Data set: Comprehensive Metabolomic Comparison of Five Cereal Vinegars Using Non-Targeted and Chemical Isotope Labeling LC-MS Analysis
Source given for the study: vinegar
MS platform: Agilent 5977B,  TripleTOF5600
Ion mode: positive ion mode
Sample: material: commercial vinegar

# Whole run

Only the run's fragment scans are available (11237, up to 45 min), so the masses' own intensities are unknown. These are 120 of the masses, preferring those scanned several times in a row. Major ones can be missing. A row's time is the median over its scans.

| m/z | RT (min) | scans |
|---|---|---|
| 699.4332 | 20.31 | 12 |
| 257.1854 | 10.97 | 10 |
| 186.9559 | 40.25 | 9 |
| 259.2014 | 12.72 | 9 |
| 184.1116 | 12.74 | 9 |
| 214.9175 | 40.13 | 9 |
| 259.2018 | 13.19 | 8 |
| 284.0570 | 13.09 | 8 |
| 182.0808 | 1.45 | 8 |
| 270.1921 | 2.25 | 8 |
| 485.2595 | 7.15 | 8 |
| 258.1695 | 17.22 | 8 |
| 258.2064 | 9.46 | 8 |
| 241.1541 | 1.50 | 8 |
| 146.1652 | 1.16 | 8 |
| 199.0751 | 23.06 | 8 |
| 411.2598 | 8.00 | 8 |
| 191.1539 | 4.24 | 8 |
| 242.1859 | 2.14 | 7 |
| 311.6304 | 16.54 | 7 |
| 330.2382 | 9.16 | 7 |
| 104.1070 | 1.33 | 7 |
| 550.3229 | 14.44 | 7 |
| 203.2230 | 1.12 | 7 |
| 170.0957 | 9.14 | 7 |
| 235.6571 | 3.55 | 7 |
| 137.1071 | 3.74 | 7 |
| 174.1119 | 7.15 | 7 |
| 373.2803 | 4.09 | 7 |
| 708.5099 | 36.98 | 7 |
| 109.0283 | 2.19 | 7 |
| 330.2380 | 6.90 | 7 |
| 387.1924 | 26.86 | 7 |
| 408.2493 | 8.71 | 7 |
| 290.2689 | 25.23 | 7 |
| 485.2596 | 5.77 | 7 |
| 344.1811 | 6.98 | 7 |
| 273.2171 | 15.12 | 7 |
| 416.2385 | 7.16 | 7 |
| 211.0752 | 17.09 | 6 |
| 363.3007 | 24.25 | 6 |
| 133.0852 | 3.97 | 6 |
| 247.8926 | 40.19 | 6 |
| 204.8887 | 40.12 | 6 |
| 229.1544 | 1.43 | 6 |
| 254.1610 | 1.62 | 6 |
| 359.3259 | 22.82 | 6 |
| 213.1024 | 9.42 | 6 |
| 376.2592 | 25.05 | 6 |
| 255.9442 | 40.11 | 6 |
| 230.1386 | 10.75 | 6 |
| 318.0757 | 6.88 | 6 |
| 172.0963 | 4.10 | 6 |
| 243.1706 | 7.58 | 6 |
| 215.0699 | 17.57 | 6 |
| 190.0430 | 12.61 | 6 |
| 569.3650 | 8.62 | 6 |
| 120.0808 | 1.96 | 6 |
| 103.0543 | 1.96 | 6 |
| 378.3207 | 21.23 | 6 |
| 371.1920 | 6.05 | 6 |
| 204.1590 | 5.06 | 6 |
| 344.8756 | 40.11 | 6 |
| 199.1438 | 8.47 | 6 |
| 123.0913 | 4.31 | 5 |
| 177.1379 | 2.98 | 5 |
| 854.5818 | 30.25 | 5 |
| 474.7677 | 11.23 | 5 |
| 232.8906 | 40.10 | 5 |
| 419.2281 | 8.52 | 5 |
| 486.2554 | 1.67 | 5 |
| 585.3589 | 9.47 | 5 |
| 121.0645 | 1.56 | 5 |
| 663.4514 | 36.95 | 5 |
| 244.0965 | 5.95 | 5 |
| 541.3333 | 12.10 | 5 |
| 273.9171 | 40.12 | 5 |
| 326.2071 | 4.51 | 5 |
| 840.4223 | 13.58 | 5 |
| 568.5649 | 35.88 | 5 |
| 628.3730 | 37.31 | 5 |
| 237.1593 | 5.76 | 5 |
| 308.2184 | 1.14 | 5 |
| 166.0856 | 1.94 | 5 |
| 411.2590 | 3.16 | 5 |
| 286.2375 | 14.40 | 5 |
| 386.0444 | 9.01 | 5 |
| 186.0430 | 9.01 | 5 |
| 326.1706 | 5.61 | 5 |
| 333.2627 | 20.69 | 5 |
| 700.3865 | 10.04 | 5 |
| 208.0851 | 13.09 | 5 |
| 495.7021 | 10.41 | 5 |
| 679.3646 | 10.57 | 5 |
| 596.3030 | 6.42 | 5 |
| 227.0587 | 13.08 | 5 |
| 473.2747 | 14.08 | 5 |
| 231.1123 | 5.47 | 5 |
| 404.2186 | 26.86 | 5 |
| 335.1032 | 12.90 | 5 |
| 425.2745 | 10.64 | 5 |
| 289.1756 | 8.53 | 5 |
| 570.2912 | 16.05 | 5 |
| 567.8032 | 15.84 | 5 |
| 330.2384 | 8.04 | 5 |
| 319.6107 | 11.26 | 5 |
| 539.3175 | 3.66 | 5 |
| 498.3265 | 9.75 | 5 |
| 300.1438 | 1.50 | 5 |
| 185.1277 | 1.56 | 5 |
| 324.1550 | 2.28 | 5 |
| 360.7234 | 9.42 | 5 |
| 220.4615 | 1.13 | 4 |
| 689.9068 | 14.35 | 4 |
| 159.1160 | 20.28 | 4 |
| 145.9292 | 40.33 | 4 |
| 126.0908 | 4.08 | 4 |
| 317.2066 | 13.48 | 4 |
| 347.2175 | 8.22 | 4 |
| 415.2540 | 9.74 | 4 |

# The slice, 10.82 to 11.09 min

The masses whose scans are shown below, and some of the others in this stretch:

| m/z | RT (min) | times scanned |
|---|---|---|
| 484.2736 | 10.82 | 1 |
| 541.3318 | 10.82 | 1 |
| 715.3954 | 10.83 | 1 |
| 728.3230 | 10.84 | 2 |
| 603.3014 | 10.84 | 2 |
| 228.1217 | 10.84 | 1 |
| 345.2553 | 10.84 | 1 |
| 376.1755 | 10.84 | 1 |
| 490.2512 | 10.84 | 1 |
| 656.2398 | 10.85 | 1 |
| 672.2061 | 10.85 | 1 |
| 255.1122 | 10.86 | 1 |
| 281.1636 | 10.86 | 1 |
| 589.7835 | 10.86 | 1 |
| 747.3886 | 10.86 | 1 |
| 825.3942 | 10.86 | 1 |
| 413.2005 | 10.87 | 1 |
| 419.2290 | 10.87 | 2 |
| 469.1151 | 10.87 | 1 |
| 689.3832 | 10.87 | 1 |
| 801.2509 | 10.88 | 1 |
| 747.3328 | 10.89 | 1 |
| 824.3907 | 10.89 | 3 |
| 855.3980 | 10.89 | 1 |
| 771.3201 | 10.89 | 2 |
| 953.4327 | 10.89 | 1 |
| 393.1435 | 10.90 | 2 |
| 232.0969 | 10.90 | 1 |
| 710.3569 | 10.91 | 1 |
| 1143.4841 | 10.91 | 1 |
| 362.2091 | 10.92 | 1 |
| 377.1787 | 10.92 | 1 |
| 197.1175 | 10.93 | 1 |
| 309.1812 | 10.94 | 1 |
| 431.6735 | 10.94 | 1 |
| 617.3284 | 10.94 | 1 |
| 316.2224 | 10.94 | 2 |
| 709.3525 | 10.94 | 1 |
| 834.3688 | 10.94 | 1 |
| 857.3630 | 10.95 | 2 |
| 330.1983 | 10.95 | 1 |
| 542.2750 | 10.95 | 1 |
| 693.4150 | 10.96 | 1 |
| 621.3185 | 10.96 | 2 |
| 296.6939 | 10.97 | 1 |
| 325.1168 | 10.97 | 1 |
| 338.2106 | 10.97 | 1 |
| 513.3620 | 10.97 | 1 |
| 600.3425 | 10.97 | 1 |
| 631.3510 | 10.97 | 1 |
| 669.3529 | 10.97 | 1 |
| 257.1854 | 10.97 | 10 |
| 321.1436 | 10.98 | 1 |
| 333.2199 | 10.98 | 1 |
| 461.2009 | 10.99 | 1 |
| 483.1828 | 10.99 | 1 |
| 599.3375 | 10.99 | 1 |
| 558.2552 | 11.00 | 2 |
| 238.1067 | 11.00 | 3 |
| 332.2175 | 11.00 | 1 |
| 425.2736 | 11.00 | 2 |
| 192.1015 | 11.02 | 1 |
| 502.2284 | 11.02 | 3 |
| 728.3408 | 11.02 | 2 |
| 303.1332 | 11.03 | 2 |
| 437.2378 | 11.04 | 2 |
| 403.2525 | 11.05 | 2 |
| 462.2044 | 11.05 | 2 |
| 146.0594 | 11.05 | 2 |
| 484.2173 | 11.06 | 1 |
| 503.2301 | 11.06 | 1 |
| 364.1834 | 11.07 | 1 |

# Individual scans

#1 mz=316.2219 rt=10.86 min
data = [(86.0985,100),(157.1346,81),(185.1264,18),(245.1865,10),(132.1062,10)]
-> The ion is C15H30N3O4+. This scan alone may not settle the call. Some main peaks are unassigned, so the spectrum may be mixed.

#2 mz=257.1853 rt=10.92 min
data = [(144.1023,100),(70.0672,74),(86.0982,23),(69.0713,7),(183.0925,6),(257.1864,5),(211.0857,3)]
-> Likely formula C13H24N2O3 ([M+H]+, ion C13H25N2O3+). Confidence 0.99. Likely class: Carboxylic acids and derivatives.
Structure candidates for C13H24N2O3 [M+H]+, most likely first:
  0.45 CCOC(=O)C1CCCN1C(=O)C(N)C(C)CC
  0.55 something else

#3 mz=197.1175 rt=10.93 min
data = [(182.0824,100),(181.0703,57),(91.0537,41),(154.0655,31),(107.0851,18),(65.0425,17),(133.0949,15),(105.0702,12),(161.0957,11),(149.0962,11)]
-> Small ions: 107.0851 C8H11+, 105.0702 C8H9+, 91.0537 C7H7+.

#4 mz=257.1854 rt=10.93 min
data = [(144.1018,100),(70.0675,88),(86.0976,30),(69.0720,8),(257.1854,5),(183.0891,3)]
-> Likely formula C13H24N2O3 ([M+H]+, ion C13H25N2O3+). Confidence 0.99. Likely class: Carboxylic acids and derivatives.
Structure candidates for C13H24N2O3 [M+H]+, most likely first:
  0.45 CCOC(=O)C1CCCN1C(=O)C(N)C(C)CC
  0.55 something else

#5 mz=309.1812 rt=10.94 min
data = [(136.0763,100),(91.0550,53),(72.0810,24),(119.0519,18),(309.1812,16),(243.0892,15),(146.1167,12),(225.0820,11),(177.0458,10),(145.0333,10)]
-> Likely formula C16H24N2O4 ([M+H]+, ion C16H25N2O4+). Confidence 0.94. Likely class: Carboxylic acids and derivatives.
Structure candidates for C16H24N2O4 [M+H]+, most likely first:
  0.13 CCOC(=O)C(NC(=O)C(N)Cc1ccc(O)cc1)C(C)C (in silico)
  0.87 something else

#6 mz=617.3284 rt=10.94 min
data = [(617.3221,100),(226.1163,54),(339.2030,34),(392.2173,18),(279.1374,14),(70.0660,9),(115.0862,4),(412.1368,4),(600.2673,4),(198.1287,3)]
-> Small ions: 115.0862 C5H11N2O+, 70.0660 C4H8N+.

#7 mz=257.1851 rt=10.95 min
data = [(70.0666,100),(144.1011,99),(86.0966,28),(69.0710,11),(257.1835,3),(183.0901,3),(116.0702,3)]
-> Likely formula C13H24N2O3 ([M+H]+, ion C13H25N2O3+). Confidence 0.99. Likely class: Carboxylic acids and derivatives.
Structure candidates for C13H24N2O3 [M+H]+, most likely first:
  0.45 CCOC(=O)C1CCCN1C(=O)C(N)C(C)CC
  0.55 something else

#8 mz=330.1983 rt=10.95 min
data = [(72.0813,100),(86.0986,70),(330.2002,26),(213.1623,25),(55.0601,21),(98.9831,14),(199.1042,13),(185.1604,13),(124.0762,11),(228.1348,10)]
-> Small ions: 72.0813 C4H10N+.

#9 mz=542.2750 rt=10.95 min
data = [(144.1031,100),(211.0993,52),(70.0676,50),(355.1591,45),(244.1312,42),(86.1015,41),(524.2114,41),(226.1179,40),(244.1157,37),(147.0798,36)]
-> Small ions: 144.1031 C7H14NO2+.

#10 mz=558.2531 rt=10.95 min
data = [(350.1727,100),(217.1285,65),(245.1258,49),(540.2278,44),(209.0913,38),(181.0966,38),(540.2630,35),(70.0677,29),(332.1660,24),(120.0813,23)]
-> Likely formula C27H35N5O8 ([M+H]+, ion C27H36N5O8+). Confidence 0.92. Likely class: Polypeptides.
Structure candidates for C27H35N5O8 [M+H]+, most likely first:
  0.10 O=C1CCC(C(=O)N2CCCC2C(=O)N2CCCC2C(=O)NC(Cc2ccccc2)C(=O)NC(CO)C(=O)O)N1 (in silico)
  0.90 something else

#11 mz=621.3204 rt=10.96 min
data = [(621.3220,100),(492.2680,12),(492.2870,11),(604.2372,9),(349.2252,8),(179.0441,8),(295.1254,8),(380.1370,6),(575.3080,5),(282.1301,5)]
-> Likely formula C27H46N6O9 ([M+Na]+, ion C27H46N6NaO9+). Confidence 0.92. Likely class: Polypeptides. This ion alone may not settle the call.

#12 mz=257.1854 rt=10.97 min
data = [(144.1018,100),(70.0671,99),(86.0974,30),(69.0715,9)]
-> Likely formula C13H24N2O3 ([M+H]+, ion C13H25N2O3+). Confidence 0.99. Likely class: Carboxylic acids and derivatives.
Structure candidates for C13H24N2O3 [M+H]+, most likely first:
  0.45 CCOC(=O)C1CCCN1C(=O)C(N)C(C)CC
  0.55 something else

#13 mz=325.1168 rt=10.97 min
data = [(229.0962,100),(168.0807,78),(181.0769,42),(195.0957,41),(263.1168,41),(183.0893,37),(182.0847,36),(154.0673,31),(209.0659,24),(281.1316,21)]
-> Unassigned.

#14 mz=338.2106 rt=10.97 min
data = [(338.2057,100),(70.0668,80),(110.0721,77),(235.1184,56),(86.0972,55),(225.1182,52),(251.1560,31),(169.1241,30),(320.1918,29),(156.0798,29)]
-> Small ions: 86.0972 C5H12N+.

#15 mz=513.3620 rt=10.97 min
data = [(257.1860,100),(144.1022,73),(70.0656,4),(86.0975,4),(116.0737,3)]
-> Comes out with scan 2, and together they fit one molecule, C13H24N2O3, as [M+H]+ there and [2M+H]+ here. The ion is then C26H49N4O6+.

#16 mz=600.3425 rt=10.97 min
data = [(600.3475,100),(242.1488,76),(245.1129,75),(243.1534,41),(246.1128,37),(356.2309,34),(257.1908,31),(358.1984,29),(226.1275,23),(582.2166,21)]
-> Likely formula C27H46N6O9 ([M+H]+, ion C27H47N6O9+). Confidence 0.86. Likely class: Polypeptides. The selected precursor is its M+1 isotope peak.

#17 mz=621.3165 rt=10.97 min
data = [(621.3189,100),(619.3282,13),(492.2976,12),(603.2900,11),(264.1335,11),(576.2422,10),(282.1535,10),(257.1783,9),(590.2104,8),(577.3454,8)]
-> Likely formula C27H46N6O9 ([M+Na]+, ion C27H46N6NaO9+). Confidence 0.85. Likely class: Polypeptides. This ion alone may not settle the call.

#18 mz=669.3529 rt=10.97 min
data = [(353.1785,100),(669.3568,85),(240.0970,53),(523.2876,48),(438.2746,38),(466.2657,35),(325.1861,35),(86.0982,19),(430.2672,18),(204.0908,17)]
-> No annotation.

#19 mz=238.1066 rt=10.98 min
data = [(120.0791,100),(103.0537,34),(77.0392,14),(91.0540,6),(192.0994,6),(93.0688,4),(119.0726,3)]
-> The ion is C12H16NO4+. Confidence 1.00. Likely class: Carboxylic acids and derivatives.

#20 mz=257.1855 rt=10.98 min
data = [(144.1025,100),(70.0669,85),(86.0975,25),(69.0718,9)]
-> Likely formula C13H24N2O3 ([M+H]+, ion C13H25N2O3+). Confidence 0.99.
Structure candidates for C13H24N2O3 [M+H]+, most likely first:
  0.45 CCOC(=O)C1CCCN1C(=O)C(N)C(C)CC
  0.55 something else

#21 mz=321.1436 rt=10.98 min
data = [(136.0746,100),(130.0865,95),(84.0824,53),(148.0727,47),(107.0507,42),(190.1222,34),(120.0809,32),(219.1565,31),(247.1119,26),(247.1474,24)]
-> Tentative composition C16H21N2O5+. This ion alone may not settle the call.

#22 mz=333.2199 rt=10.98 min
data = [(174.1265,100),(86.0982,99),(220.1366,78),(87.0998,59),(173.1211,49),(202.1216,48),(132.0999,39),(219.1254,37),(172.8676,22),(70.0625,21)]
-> The ion is C15H30N3O5+. The selected precursor is its M+1 isotope peak.

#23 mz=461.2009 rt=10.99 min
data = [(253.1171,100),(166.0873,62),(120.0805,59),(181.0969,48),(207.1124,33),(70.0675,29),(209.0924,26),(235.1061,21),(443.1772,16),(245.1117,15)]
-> Likely formula C22H28N4O7 ([M+H]+, ion C22H29N4O7+). Confidence 0.81.

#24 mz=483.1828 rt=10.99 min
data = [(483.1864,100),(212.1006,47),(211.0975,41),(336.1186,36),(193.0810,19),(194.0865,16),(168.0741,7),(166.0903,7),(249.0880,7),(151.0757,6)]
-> Comes out with scan 23, and the two masses fit one molecule, C22H28N4O7, as [M+H]+ there and [M+Na]+ here. That would make the ion C22H28N4NaO7+.

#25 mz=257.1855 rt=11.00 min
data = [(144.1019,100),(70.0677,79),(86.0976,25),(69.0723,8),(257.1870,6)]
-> Likely formula C13H24N2O3 ([M+H]+, ion C13H25N2O3+). Confidence 0.99. Likely class: Carboxylic acids and derivatives.
Structure candidates for C13H24N2O3 [M+H]+, most likely first:
  0.45 CCOC(=O)C1CCCN1C(=O)C(N)C(C)CC
  0.55 something else

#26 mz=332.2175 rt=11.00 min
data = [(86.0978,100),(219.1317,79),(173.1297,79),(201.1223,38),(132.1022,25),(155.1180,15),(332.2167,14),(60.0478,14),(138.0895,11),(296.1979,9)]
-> The ion is C15H30N3O5+.

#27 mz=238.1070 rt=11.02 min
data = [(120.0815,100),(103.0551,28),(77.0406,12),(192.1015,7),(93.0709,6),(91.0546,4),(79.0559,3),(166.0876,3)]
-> C12H15NO4, seen as [M+H]+. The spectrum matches N-lactoyl-phenylalanine, C(=O)(O)C(Cc1ccccc1)NC(=O)C(C)O (MSI level 2). Belongs to Carboxylic acids and derivatives.

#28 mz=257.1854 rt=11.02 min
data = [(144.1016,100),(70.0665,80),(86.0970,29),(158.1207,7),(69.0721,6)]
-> Likely formula C13H24N2O3 ([M+H]+, ion C13H25N2O3+). This scan alone may not settle the call. Confidence 0.71.

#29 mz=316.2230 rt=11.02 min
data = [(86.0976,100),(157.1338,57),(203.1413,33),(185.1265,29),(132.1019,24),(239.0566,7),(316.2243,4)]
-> Likely formula C15H29N3O4 ([M+H]+, ion C15H30N3O4+). Confidence 1.00.
Structure candidates for C15H29N3O4 [M+H]+, most likely first:
  0.13 Leu-Ala-Leu, CC(C)CC(N)C(=O)NC(C)C(=O)NC(CC(C)C)C(=O)O
  0.87 something else

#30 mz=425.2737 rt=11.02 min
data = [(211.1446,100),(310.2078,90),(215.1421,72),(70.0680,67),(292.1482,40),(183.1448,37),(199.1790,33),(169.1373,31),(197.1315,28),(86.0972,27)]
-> Small ions: 86.0972 C5H12N+.

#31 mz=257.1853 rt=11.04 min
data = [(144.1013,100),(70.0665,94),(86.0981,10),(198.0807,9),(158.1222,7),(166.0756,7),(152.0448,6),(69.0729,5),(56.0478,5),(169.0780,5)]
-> Tentative composition C13H25N2O3+. This scan alone may not settle the call.

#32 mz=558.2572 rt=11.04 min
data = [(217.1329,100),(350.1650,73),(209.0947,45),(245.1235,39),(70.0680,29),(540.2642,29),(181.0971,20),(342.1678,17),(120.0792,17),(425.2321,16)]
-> Likely formula C27H35N5O8 ([M+H]+, ion C27H36N5O8+). Confidence 0.92. Likely class: Polypeptides.
Structure candidates for C27H35N5O8 [M+H]+, most likely first:
  0.10 O=C1CCC(C(=O)N2CCCC2C(=O)N2CCCC2C(=O)NC(Cc2ccccc2)C(=O)NC(CO)C(=O)O)N1 (in silico)
  0.90 something else

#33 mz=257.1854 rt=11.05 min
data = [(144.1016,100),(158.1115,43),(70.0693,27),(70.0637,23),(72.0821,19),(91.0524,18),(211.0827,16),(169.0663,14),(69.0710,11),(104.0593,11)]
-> Likely formula C13H24N2O3 ([M+H]+, ion C13H25N2O3+).

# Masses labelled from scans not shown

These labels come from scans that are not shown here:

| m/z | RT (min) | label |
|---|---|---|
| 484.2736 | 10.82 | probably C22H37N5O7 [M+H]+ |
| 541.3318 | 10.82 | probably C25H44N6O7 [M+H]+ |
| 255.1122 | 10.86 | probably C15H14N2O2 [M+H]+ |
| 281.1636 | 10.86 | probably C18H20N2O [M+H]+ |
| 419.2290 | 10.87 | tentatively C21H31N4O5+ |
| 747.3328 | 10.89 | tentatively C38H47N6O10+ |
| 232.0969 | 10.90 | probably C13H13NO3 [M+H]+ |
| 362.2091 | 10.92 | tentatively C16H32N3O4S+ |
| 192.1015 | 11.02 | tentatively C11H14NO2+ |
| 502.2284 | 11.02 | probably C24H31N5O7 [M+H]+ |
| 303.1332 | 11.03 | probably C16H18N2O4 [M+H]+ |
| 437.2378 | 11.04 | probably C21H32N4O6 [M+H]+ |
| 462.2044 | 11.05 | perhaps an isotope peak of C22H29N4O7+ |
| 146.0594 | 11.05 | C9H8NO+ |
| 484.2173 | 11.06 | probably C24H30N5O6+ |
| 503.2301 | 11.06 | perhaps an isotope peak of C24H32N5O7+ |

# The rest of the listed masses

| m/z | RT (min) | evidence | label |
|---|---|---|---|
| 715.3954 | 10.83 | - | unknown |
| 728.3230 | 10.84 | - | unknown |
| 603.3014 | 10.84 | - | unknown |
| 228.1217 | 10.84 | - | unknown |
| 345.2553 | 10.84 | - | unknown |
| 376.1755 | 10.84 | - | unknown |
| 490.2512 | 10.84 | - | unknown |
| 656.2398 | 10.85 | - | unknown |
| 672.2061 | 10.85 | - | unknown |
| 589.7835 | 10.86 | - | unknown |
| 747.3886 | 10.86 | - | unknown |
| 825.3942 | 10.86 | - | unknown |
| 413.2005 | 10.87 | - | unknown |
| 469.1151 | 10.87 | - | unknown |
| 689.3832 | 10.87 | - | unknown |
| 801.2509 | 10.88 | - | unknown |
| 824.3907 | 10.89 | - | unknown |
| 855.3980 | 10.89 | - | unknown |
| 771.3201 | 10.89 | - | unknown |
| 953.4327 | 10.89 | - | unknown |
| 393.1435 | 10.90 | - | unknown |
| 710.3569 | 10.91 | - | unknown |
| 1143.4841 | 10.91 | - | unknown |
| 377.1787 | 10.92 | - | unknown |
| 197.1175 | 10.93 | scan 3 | unknown |
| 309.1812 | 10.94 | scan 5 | probably C16H24N2O4 [M+H]+ |
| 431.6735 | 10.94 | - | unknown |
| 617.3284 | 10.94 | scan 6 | unknown |
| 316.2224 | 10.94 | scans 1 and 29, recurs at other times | probably C15H29N3O4 [M+H]+ (perhaps background, or a peak's tail) |
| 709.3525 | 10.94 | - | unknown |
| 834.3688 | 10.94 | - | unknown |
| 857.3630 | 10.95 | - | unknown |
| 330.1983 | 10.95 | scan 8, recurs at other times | unknown (perhaps background, or a peak's tail) |
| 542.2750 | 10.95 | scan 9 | unknown |
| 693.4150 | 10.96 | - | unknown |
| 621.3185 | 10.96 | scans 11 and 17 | probably C27H46N6O9 [M+Na]+ |
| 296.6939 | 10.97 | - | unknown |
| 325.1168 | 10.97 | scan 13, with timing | probably [M+Na]+ of the molecule that gives 303.1332 (C16H18N2O4) |
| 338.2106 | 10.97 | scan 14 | unknown |
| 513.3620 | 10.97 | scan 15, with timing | probably [2M+H]+ of the molecule that gives 257.1854 (C13H24N2O3) |
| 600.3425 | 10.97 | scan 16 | perhaps an isotope peak of C27H47N6O9+ |
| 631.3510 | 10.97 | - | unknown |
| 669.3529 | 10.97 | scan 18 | unknown |
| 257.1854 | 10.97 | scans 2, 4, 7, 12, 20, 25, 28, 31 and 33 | probably C13H24N2O3 [M+H]+ |
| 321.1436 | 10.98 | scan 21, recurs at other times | tentatively C16H21N2O5+ (perhaps background, or a peak's tail) |
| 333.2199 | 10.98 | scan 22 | perhaps an isotope peak of C15H30N3O5+ |
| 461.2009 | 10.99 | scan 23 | probably C22H28N4O7 [M+H]+ |
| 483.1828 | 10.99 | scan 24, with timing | probably [M+Na]+ of the molecule that gives 461.2009 (C22H28N4O7) |
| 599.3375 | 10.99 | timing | probably [M+H]+ of the molecule that gives 621.3185 (C27H46N6O9) |
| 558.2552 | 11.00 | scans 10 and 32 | probably C27H35N5O8 [M+H]+ |
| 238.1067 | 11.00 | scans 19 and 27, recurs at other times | putatively N-lactoyl-phenylalanine, C12H15NO4 [M+H]+ (perhaps background, or a peak's tail) |
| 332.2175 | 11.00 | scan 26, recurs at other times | probably C15H30N3O5+ (perhaps background, or a peak's tail) |
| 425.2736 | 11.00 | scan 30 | unknown |
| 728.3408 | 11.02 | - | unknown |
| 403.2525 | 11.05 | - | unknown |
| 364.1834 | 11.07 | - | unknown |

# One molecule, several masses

- At 10.96 min, 2 masses probably come from one molecule, C27H46N6O9: 621.3185 [M+Na]+ and 599.3375 [M+H]+.
- At 10.97 min, 2 masses probably come from one molecule, C13H24N2O3: 257.1854 [M+H]+ and 513.3620 [2M+H]+.
- At 10.99 min, 2 masses probably come from one molecule, C22H28N4O7: 461.2009 [M+H]+ and 483.1828 [M+Na]+.
- At 11.03 min, 2 masses probably come from one molecule, C16H18N2O4: 303.1332 [M+H]+ and 325.1168 [M+Na]+.